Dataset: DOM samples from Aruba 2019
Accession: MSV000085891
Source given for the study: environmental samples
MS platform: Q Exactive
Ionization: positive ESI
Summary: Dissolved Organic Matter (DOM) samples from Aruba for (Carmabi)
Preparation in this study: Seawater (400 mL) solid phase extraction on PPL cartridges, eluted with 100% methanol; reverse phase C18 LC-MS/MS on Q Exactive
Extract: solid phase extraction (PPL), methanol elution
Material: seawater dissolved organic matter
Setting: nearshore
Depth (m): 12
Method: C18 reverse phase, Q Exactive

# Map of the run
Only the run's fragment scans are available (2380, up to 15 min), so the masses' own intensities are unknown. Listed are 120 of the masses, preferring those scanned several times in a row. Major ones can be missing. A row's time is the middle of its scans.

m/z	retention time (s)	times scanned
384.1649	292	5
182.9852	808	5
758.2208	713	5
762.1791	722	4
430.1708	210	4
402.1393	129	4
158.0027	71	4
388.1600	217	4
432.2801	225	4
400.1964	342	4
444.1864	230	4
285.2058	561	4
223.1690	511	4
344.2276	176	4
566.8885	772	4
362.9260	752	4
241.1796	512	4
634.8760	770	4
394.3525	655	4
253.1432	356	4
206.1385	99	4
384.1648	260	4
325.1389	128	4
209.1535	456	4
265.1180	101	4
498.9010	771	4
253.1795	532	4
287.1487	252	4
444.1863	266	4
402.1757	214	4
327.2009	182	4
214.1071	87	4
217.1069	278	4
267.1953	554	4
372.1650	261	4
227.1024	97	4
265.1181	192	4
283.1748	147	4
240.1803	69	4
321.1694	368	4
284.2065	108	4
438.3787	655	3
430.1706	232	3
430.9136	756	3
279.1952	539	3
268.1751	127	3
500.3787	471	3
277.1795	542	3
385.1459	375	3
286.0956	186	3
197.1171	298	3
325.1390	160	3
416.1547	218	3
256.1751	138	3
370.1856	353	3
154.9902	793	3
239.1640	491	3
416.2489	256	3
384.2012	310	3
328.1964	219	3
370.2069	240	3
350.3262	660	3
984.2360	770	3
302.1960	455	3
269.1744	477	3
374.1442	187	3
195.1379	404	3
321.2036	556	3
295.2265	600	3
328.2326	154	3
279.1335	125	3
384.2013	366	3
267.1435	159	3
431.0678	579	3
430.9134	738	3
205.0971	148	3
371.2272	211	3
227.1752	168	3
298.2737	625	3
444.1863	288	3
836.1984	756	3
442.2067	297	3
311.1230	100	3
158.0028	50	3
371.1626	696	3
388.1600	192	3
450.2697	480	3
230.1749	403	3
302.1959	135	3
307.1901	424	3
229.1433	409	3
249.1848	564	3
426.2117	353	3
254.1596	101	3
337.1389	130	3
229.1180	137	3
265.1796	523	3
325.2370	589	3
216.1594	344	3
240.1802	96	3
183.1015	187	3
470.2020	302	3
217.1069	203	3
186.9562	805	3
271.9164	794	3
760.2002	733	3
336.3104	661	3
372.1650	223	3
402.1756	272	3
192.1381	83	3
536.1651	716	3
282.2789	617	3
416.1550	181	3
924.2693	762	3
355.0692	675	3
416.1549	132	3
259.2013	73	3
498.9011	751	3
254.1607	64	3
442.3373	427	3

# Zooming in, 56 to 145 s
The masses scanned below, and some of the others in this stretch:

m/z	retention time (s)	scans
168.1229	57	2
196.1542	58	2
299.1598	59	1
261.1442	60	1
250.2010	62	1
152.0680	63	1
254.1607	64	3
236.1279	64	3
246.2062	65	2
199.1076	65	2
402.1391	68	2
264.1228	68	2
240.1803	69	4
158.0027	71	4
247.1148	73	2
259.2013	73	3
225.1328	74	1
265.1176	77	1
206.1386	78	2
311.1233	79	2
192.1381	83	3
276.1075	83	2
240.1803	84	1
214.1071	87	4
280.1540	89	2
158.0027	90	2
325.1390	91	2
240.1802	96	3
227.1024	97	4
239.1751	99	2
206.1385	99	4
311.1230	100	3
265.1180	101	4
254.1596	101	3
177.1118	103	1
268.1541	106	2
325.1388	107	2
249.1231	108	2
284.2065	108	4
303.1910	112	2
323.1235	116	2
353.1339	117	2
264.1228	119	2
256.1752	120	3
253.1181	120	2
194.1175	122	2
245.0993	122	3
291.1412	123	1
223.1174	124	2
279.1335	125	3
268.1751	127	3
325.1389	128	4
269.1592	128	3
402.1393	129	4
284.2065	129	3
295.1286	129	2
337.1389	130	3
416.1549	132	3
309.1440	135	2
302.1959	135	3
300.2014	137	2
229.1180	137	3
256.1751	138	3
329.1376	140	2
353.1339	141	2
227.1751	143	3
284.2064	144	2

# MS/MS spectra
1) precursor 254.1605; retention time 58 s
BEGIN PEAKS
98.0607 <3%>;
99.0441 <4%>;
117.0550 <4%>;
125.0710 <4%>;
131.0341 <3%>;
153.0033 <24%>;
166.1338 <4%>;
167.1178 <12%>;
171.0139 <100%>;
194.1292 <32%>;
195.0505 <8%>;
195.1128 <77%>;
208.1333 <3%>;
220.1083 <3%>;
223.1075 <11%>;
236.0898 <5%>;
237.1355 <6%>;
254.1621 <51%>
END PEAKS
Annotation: Likely formula C11H19N5O2 ([M+H]+, ion C11H20N5O2+).

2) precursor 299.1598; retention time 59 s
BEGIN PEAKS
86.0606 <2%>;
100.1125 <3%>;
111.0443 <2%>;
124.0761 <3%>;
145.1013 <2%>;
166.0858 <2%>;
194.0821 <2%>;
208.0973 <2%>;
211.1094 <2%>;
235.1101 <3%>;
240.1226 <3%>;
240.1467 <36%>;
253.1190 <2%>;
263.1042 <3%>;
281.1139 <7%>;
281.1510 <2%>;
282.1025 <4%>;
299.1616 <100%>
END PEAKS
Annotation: Ion formula probably C14H23N2O5+.
Assigned peaks: 86.0606: C4H8NO+; 100.1125: C6H14N+; 111.0443: C6H7O2+; 124.0761: C7H10NO+; 145.1013: C11H13+; 166.0858: C9H12NO2+; 194.0821: C10H12NO3+; 208.0973: C11H14NO3+; 240.1226: C12H18NO4+; 240.1467: C12H20N2O3+•; 253.1190: C12H17N2O4+; 299.1616: C14H23N2O5+ (precursor)

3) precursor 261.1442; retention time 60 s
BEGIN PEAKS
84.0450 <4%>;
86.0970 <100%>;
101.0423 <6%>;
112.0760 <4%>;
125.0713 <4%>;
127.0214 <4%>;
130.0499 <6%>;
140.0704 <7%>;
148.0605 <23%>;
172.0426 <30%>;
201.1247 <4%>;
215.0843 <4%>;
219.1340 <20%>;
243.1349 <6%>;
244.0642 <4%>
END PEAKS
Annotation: [M+H]+ of C11H20N2O5; a weak lead is Isoleucylglutamate, CCC(C)C(N)C(=O)NC(CCC(=O)O)C(=O)O or something close to it. Class: Carboxylic acids and derivatives.
Assigned peaks: 84.0450: C4H6NO+; 86.0970: C5H12N+; 125.0713: C6H9N2O+; 130.0499: C5H8NO3+; 140.0704: C7H10NO2+; 148.0605: C5H10NO4+; 219.1340: C9H19N2O4+; 243.1349: C11H19N2O4+

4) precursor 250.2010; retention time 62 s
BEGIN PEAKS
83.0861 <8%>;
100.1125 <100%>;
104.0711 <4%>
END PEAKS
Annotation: Tentatively 2-[2-[2-(6-aminohexoxy)ethoxy]ethoxy]ethanol, NCCCCCCOCCOCCOCCO (C12H27NO4, [M+H]+). Class: Organooxygen compounds.
Ranked candidates for C12H27NO4 [M+H]+: 2-[2-[2-(6-aminohexoxy)ethoxy]ethoxy]ethanol, NCCCCCCOCCOCCOCCO (0.52); other (0.48)
Assigned peaks: 83.0861: C6H11+; 100.1125: C6H14N+; 104.0711: C4H10NO2+

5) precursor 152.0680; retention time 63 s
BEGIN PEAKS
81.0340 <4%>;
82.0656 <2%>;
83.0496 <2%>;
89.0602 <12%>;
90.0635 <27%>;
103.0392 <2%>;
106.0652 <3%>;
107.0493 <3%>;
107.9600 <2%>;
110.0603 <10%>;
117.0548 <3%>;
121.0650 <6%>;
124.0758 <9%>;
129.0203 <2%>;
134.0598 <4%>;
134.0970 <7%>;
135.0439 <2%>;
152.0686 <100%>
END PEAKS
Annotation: By mass alone: 110.0603 C6H8NO+, 89.0602 C4H9O2+, 83.0496 C5H7O+, 82.0656 C5H8N+. Commonly read as 89.0602 (polyethylene glycol unit), though other structures fit. No formula scored well. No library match.

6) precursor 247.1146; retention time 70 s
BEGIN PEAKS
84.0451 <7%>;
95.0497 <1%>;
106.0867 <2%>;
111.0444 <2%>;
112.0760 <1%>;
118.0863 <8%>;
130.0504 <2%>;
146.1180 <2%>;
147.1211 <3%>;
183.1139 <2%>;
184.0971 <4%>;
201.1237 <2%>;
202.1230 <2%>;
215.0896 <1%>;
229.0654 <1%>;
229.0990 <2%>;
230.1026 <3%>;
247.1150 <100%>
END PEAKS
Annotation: Ion formula probably C9H20NaO6+. Another ion of the same compound would help confirm this.

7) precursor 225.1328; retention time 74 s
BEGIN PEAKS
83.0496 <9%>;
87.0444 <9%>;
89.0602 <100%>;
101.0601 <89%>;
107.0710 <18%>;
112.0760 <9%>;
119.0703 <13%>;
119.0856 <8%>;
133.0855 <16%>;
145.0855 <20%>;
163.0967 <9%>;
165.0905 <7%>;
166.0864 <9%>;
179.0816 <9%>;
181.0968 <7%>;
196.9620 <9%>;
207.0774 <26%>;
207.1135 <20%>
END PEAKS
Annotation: By mass alone: 166.0864 C9H12NO2+, 163.0967 C7H15O4+, 119.0856 C9H11+, 119.0703 C5H11O3+, 112.0760 C6H10NO+, 89.0602 C4H9O2+, 83.0496 C5H7O+. Commonly read as 89.0602 (polyethylene glycol unit), though other structures fit. Candidate ion formulas, none certain: C9H21O6+ 0.47. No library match.

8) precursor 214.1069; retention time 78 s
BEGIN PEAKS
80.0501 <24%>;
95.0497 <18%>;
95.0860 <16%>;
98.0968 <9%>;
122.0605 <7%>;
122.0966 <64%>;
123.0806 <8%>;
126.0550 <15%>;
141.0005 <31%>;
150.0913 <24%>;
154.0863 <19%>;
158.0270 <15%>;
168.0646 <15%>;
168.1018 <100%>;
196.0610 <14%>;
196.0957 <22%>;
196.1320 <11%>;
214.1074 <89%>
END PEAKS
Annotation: Tentatively kainic acid, C=C(C)C1CNC(C(=O)O)C1CC(=O)O (C10H15NO4, [M+H]+).
Ranked candidates for C10H15NO4 [M+H]+: kainic acid, C=C(C)C1CNC(C(=O)O)C1CC(=O)O (0.60); CC1(C)OC(=O)CC2C(C(=O)O)NCC21 (0.07); O=C(O)CC1C(C(=O)O)NCC1C1CC1 (0.05); other (0.28)
Assigned peaks: 80.0501: C5H6N+; 95.0497: C6H7O+; 95.0860: C7H11+; 98.0968: C6H12N+; 122.0605: C7H8NO+; 122.0966: C8H12N+; 123.0806: C8H11O+; 126.0550: C6H8NO2+; 150.0913: C9H12NO+; 154.0863: C8H12NO2+; 168.1018: C9H14NO2+; 214.1074: C10H16NO4+ (precursor)

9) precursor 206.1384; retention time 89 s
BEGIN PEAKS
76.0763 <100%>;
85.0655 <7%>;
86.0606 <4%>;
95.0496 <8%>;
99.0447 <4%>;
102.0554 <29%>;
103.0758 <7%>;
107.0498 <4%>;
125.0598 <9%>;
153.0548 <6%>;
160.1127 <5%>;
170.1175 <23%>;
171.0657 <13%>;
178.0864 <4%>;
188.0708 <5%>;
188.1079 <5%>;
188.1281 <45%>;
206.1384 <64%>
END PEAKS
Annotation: [M+H]+ of C9H19NO4, probably Dexpanthenol, CC(C)(CO)C(O)C(=O)NCCCO. Class: Fatty Acyls.
Ranked candidates for C9H19NO4 [M+H]+: Dexpanthenol, CC(C)(CO)C(O)C(=O)NCCCO (0.81); other (0.19)
Assigned peaks: 76.0763: C3H10NO+; 85.0655: C5H9O+; 95.0496: C6H7O+; 102.0554: C4H8NO2+; 103.0758: C5H11O2+; 107.0498: C7H7O+; 125.0598: C7H9O2+; 170.1175: C9H16NO2+; 188.1281: C9H18NO3+; 206.1384: C9H20NO4+ (precursor)

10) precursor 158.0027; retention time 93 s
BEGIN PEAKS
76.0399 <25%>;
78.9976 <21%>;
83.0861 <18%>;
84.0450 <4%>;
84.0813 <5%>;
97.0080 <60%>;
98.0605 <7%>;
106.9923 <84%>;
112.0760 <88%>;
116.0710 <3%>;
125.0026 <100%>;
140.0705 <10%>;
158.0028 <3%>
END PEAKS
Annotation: No formula scored well. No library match.

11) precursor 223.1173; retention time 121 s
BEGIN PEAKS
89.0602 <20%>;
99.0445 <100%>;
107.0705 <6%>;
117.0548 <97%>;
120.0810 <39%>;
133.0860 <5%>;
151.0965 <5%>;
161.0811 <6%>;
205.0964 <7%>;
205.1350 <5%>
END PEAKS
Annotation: By mass alone: 161.0811 C7H13O4+, 151.0965 C6H15O4+, 133.0860 C6H13O3+, 120.0810 C8H10N+, 117.0548 C5H9O3+, 107.0705 C4H11O3+, 89.0602 C4H9O2+. Commonly read as 120.0810 (phenylalanine immonium), 89.0602 (polyethylene glycol unit), though other structures fit. No formula scored well. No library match.

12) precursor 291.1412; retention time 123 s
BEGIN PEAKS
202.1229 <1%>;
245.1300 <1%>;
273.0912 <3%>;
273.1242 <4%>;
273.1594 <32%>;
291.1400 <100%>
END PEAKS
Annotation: Ion formula C11H24NaO7+; adduct and structure open. Another ion of the same compound would help confirm this.

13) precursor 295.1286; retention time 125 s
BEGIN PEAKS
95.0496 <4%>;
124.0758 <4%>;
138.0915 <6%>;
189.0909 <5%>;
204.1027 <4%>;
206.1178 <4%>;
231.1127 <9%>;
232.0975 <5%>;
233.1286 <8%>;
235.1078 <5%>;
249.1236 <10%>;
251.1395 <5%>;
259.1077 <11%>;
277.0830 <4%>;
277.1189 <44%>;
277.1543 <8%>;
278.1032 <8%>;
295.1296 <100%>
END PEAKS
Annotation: Ion formula C14H19N2O5+; adduct and structure open.
Assigned peaks: 95.0496: C6H7O+; 124.0758: C7H10NO+; 138.0915: C8H12NO+; 189.0909: C12H13O2+; 204.1027: C12H14NO2+; 206.1178: C12H16NO2+; 231.1127: C13H15N2O2+; 232.0975: C13H14NO3+; 233.1286: C13H17N2O2+; 235.1078: C12H15N2O3+; 249.1236: C13H17N2O3+; 251.1395: C13H19N2O3+; 259.1077: C14H15N2O3+; 277.1189: C14H17N2O4+; 278.1032: C14H16NO5+; 295.1296: C14H19N2O5+ (precursor)

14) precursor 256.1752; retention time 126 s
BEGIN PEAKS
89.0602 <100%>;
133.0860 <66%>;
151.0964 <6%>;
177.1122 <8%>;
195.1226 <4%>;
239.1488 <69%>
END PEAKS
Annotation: C10H22O6, seen as [M+NH4]+; assigned to pentaethylene glycol, OCCOCCOCCOCCOCCO. Class: Organooxygen compounds.
Ranked candidates for C10H22O6 [M+NH4]+: pentaethylene glycol, OCCOCCOCCOCCOCCO (0.91); other (0.09)
Assigned peaks: 89.0602: C4H9O2+; 133.0860: C6H13O3+; 151.0964: C6H15O4+; 177.1122: C8H17O4+; 195.1226: C8H19O5+; 239.1488: C10H23O6+

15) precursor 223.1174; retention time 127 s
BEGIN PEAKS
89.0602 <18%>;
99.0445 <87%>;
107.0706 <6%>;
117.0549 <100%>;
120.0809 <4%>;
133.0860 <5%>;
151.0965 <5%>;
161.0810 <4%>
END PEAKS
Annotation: Ion formula C9H19O6+; adduct and structure open.
Assigned peaks: 89.0602: C4H9O2+; 99.0445: C5H7O2+; 107.0706: C4H11O3+; 117.0549: C5H9O3+; 133.0860: C6H13O3+; 151.0965: C6H15O4+; 161.0810: C7H13O4+

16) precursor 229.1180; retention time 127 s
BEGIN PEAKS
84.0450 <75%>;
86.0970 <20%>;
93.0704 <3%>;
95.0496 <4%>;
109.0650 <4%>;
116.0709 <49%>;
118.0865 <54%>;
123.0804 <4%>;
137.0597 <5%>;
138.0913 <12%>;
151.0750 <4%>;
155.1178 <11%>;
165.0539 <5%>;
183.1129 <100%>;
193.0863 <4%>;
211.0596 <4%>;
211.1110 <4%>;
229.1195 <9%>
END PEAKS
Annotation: Formula C10H16N2O4, ion [M+H]+. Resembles Pyroglutamylvaline (CC(C)C(NC(=O)C1CCC(=O)N1)C(=O)O) but not peak for peak; possibly an isomer. Belongs to Organic acids and derivatives > Carboxylic acids and derivatives.
Assigned peaks: 84.0450: C4H6NO+; 86.0970: C5H12N+; 116.0709: C5H10NO2+; 118.0865: C5H12NO2+; 138.0913: C8H12NO+; 155.1178: C8H15N2O+; 183.1129: C9H15N2O2+; 229.1195: C10H17N2O4+ (precursor)

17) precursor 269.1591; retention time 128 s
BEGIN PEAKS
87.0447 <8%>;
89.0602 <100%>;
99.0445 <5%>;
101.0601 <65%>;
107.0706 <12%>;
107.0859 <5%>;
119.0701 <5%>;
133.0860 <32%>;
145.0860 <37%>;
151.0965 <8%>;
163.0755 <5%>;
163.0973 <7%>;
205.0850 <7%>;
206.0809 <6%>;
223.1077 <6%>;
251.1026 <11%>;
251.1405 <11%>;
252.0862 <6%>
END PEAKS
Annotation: Candidate ion formulas, none certain: C11H25O7+ 0.80. The first would be C11H24O7 as [M+H]+. Assuming C11H25O7+: fragment formulas: 163.0973 C7H15O4+, 151.0965 C6H15O4+, 145.0860 C7H13O3+, 133.0860 C6H13O3+, 119.0701 C5H11O3+, 107.0859 C8H11+, 107.0706 C4H11O3+, 101.0601 C5H9O2+, 99.0445 C5H7O2+, 89.0602 C4H9O2+, 87.0447 C4H7O2+. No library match.

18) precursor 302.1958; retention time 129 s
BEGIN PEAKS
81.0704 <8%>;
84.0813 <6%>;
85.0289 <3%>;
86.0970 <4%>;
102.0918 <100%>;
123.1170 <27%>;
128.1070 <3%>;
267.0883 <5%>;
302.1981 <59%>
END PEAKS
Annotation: Tentatively CC1(C)CC(OC(=O)CCC(=O)O)CC(C)(C)N1CCO (C15H27NO5, [M+H]+).
Ranked candidates for C15H27NO5 [M+H]+: CC1(C)CC(OC(=O)CCC(=O)O)CC(C)(C)N1CCO (0.62); CC1(C)CC(O)CC(C)(C)N1CCOC(=O)CCC(=O)O (0.05); CCON1C(C)(C)CC(OC(=O)CCC(=O)O)CC1(C)C (0.04); CC(O)N1C(C)(C)CC(OC(=O)CCC(=O)O)CC1(C)C (0.03); other (0.26)
Assigned peaks: 81.0704: C6H9+; 84.0813: C5H10N+; 102.0918: C5H12NO+; 123.1170: C9H15+; 302.1981: C15H28NO5+ (precursor)

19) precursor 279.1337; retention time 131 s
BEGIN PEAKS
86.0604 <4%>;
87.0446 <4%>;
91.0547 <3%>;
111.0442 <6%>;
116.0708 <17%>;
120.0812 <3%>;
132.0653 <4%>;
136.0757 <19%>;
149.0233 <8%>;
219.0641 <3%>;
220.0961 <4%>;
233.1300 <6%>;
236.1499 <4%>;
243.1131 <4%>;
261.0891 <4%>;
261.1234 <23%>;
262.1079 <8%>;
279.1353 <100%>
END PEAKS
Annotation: Ion formula C14H19N2O4+; adduct and structure open.
Assigned peaks: 86.0604: C4H8NO+; 87.0446: C4H7O2+; 91.0547: C7H7+; 111.0442: C6H7O2+; 116.0708: C5H10NO2+; 120.0812: C8H10N+; 132.0653: C5H10NO3+; 136.0757: C8H10NO+; 149.0233: C8H5O3+; 220.0961: C12H14NO3+; 243.1131: C14H15N2O2+; 261.1234: C14H17N2O3+; 262.1079: C14H16NO4+; 279.1353: C14H19N2O4+ (precursor)

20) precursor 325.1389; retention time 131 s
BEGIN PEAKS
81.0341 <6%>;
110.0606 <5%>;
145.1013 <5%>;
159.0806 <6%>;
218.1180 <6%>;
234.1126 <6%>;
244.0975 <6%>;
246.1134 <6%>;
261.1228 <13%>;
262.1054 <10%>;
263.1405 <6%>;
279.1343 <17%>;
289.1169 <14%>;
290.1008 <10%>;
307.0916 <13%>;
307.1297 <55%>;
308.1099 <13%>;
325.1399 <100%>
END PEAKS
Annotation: Ion formula C15H21N2O6+; adduct and structure open.
Assigned peaks: 81.0341: C5H5O+; 110.0606: C6H8NO+; 145.1013: C11H13+; 159.0806: C11H11O+; 218.1180: C13H16NO2+; 234.1126: C13H16NO3+; 244.0975: C14H14NO3+; 246.1134: C14H16NO3+; 261.1228: C14H17N2O3+; 279.1343: C14H19N2O4+; 307.1297: C15H19N2O5+; 325.1399: C15H21N2O6+ (precursor)

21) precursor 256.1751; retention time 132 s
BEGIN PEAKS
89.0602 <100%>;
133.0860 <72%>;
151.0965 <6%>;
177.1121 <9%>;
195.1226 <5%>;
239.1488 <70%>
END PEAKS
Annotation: C10H22O6, seen as [M+NH4]+; assigned to pentaethylene glycol, OCCOCCOCCOCCOCCO.
Ranked candidates for C10H22O6 [M+NH4]+: pentaethylene glycol, OCCOCCOCCOCCOCCO (0.91); other (0.09)
Assigned peaks: 89.0602: C4H9O2+; 133.0860: C6H13O3+; 151.0965: C6H15O4+; 177.1121: C8H17O4+; 195.1226: C8H19O5+; 239.1488: C10H23O6+

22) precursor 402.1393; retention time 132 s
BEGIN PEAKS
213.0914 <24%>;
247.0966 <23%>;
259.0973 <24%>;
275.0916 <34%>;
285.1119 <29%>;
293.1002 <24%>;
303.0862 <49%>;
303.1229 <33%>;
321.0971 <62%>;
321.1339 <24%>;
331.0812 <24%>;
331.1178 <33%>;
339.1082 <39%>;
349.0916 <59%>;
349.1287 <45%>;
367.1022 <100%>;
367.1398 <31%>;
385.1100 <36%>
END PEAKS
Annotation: Likely formula C17H20O10 ([M+NH4]+, ion C17H24NO10+).
Assigned peaks: 213.0914: C14H13O2+; 247.0966: C14H15O4+; 259.0973: C15H15O4+; 275.0916: C15H15O5+; 303.0862: C16H15O6+; 321.0971: C16H17O7+; 331.0812: C17H15O7+; 339.1082: C16H19O8+; 349.0916: C17H17O8+; 367.1022: C17H19O9+

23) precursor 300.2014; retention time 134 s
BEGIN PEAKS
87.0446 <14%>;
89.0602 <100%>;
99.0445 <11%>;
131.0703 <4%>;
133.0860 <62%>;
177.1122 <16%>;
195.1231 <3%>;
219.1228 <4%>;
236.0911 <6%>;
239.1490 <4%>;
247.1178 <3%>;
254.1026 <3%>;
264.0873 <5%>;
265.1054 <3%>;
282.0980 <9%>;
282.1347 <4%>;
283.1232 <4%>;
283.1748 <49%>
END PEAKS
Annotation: C12H26O7, seen as [M+NH4]+; assigned to Hexaethylene glycol, OCCOCCOCCOCCOCCOCCO. Class: Organooxygen compounds.
Ranked candidates for C12H26O7 [M+NH4]+: Hexaethylene glycol, OCCOCCOCCOCCOCCOCCO (0.92); other (0.08)
Assigned peaks: 87.0446: C4H7O2+; 89.0602: C4H9O2+; 99.0445: C5H7O2+; 133.0860: C6H13O3+; 283.1748: C12H27O7+

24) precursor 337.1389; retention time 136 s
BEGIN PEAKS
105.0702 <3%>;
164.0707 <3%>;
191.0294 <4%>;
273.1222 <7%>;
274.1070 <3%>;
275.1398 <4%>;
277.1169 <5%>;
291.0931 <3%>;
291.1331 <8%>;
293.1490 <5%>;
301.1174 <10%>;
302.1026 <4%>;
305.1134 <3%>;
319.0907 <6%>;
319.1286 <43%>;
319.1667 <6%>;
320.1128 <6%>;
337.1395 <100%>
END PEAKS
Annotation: Likely formula C16H20N2O6 ([M+H]+, ion C16H21N2O6+).
Assigned peaks: 105.0702: C8H9+; 164.0707: C9H10NO2+; 191.0294: C5H7N2O6+; 274.1070: C15H16NO4+; 275.1398: C15H19N2O3+; 293.1490: C15H21N2O4+; 302.1026: C16H16NO5+; 305.1134: C15H17N2O5+; 319.1286: C16H19N2O5+; 320.1128: C16H18NO6+; 337.1395: C16H21N2O6+ (precursor)

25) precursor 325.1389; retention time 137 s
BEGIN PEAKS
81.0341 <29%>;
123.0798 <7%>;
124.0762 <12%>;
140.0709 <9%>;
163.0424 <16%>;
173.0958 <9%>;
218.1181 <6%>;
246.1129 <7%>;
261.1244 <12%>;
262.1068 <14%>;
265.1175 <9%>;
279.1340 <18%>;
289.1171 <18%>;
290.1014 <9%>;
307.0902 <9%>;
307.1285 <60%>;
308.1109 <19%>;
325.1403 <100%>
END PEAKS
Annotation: Ion formula C15H21N2O6+; adduct and structure open.
Assigned peaks: 81.0341: C5H5O+; 123.0798: C8H11O+; 124.0762: C7H10NO+; 140.0709: C7H10NO2+; 173.0958: C12H13O+; 218.1181: C13H16NO2+; 246.1129: C14H16NO3+; 261.1244: C14H17N2O3+; 262.1068: C14H16NO4+; 279.1340: C14H19N2O4+; 307.1285: C15H19N2O5+; 325.1403: C15H21N2O6+ (precursor)

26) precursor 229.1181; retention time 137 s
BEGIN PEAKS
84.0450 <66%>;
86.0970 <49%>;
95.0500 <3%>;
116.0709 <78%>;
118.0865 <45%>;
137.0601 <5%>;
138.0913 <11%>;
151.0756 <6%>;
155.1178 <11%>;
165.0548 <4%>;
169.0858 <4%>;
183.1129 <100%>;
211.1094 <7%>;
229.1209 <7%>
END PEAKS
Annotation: Formula C10H16N2O4, ion [M+H]+. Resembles Pyroglutamylvaline (CC(C)C(NC(=O)C1CCC(=O)N1)C(=O)O) but not peak for peak; possibly an isomer. Belongs to Organic acids and derivatives / Carboxylic acids and derivatives.
Assigned peaks: 84.0450: C4H6NO+; 86.0970: C5H12N+; 116.0709: C5H10NO2+; 118.0865: C5H12NO2+; 138.0913: C8H12NO+; 155.1178: C8H15N2O+; 183.1129: C9H15N2O2+; 229.1209: C10H17N2O4+ (precursor)

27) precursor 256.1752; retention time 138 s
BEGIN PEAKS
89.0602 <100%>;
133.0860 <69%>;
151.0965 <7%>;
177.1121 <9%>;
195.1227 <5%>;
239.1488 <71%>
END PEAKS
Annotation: C10H22O6, seen as [M+NH4]+; assigned to pentaethylene glycol, OCCOCCOCCOCCOCCO. Class: Organooxygen compounds.
Ranked candidates for C10H22O6 [M+NH4]+: pentaethylene glycol, OCCOCCOCCOCCOCCO (0.91); other (0.09)
Assigned peaks: 89.0602: C4H9O2+; 133.0860: C6H13O3+; 151.0965: C6H15O4+; 177.1121: C8H17O4+; 195.1227: C8H19O5+; 239.1488: C10H23O6+

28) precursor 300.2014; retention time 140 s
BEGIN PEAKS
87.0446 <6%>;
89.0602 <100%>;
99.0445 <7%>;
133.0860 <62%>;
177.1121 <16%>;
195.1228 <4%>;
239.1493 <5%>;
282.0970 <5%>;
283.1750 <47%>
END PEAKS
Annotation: C12H26O7, seen as [M+NH4]+; assigned to Hexaethylene glycol, OCCOCCOCCOCCOCCOCCO. Class: Organooxygen compounds.
Ranked candidates for C12H26O7 [M+NH4]+: Hexaethylene glycol, OCCOCCOCCOCCOCCOCCO (0.94); other (0.06)
Assigned peaks: 87.0446: C4H7O2+; 89.0602: C4H9O2+; 99.0445: C5H7O2+; 133.0860: C6H13O3+; 195.1228: C8H19O5+; 239.1493: C10H23O6+; 283.1750: C12H27O7+

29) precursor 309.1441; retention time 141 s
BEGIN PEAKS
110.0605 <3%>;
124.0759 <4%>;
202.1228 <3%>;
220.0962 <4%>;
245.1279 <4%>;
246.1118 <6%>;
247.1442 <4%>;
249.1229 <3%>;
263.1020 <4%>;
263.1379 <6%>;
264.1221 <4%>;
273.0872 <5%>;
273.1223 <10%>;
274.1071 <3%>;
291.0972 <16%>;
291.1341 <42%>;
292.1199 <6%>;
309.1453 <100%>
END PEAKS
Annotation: Ion formula C15H21N2O5+; adduct and structure open.
Assigned peaks: 110.0605: C6H8NO+; 124.0759: C7H10NO+; 202.1228: C13H16NO+; 220.0962: C12H14NO3+; 245.1279: C14H17N2O2+; 246.1118: C14H16NO3+; 247.1442: C14H19N2O2+; 249.1229: C13H17N2O3+; 263.1020: C13H15N2O4+; 274.1071: C15H16NO4+; 291.1341: C15H19N2O4+; 309.1453: C15H21N2O5+ (precursor)

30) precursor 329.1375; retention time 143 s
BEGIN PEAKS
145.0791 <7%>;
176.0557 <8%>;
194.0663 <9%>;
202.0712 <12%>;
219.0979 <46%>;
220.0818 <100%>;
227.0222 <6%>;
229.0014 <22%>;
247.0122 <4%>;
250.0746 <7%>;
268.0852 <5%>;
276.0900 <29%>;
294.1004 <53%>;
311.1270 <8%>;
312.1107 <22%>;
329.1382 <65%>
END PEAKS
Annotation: C11H25N2O7S+ fits the precursor's mass; [M+H]+ of C11H24N2O7S. Structure not assigned.
Assigned peaks: 145.0791: C6H13N2S+; 176.0557: C6H10NO5+; 194.0663: C6H12NO6+; 202.0712: C8H12NO5+; 219.0979: C8H15N2O5+; 220.0818: C8H14NO6+; 227.0222: C6H11O7S+; 250.0746: C9H16NO5S+; 268.0852: C9H18NO6S+; 276.0900: C11H18NO5S+; 294.1004: C11H20NO6S+; 311.1270: C11H23N2O6S+; 312.1107: C11H22NO7S+; 329.1382: C11H25N2O7S+ (precursor)

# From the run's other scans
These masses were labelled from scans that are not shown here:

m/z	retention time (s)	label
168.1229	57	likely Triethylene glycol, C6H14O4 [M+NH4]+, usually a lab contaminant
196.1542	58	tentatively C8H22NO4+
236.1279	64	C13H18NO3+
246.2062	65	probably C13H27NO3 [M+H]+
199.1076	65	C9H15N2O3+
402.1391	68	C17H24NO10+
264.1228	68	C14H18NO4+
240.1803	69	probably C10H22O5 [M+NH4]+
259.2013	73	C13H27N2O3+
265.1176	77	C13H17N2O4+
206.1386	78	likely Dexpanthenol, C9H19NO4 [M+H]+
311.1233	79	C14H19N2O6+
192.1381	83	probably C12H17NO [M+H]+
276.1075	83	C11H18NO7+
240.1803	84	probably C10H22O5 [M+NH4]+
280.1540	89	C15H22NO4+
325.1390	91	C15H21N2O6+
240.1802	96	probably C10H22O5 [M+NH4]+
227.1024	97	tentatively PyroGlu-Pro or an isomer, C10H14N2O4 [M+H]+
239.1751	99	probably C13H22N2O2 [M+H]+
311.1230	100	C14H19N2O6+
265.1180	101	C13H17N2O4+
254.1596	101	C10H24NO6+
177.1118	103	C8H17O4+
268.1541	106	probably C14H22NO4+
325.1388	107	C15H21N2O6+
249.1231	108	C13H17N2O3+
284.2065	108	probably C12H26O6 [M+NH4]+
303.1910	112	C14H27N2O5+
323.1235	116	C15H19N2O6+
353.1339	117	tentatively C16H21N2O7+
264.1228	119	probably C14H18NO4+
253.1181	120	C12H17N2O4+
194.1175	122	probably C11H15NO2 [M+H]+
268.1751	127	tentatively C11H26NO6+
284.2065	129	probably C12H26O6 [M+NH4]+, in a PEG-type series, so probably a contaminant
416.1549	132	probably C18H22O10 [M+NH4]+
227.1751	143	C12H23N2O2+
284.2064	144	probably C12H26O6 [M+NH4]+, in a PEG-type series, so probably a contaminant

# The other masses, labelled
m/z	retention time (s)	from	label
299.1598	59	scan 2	tentatively C14H23N2O5+
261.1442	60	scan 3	tentatively Isoleucylglutamate or an isomer, C11H20N2O5 [M+H]+
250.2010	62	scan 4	tentatively 2-[2-[2-(6-aminohexoxy)ethoxy]ethoxy]ethanol, C12H27NO4 [M+H]+, usually a lab contaminant
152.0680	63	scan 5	unknown
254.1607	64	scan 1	probably C11H19N5O2 [M+H]+
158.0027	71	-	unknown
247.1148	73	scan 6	tentatively C9H20NaO6+
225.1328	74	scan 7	unknown
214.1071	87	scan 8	tentatively kainic acid, C10H15NO4 [M+H]+
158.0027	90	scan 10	unknown
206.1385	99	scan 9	likely Dexpanthenol, C9H19NO4 [M+H]+
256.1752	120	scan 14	pentaethylene glycol, C10H22O6 [M+NH4]+, usually a lab contaminant
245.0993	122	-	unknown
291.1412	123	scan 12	probably C11H24NaO7+
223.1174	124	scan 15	C9H19O6+
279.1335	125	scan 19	C14H19N2O4+
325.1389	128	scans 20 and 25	C15H21N2O6+
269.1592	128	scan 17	unknown
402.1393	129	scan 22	probably C17H20O10 [M+NH4]+
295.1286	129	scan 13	C14H19N2O5+
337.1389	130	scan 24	probably C16H20N2O6 [M+H]+
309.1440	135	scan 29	C15H21N2O5+
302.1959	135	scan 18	tentatively CC1(C)CC(OC(=O)CCC(=O)O)CC(C)(C)N1CCO, C15H27NO5 [M+H]+, usually a lab contaminant
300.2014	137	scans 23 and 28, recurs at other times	Hexaethylene glycol, C12H26O7 [M+NH4]+, usually a lab contaminant (perhaps background, or a peak's tail)
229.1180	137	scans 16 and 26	tentatively Pyroglutamylvaline or an isomer, C10H16N2O4 [M+H]+
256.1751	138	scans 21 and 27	pentaethylene glycol, C10H22O6 [M+NH4]+, usually a lab contaminant
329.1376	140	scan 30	probably C11H24N2O7S [M+H]+
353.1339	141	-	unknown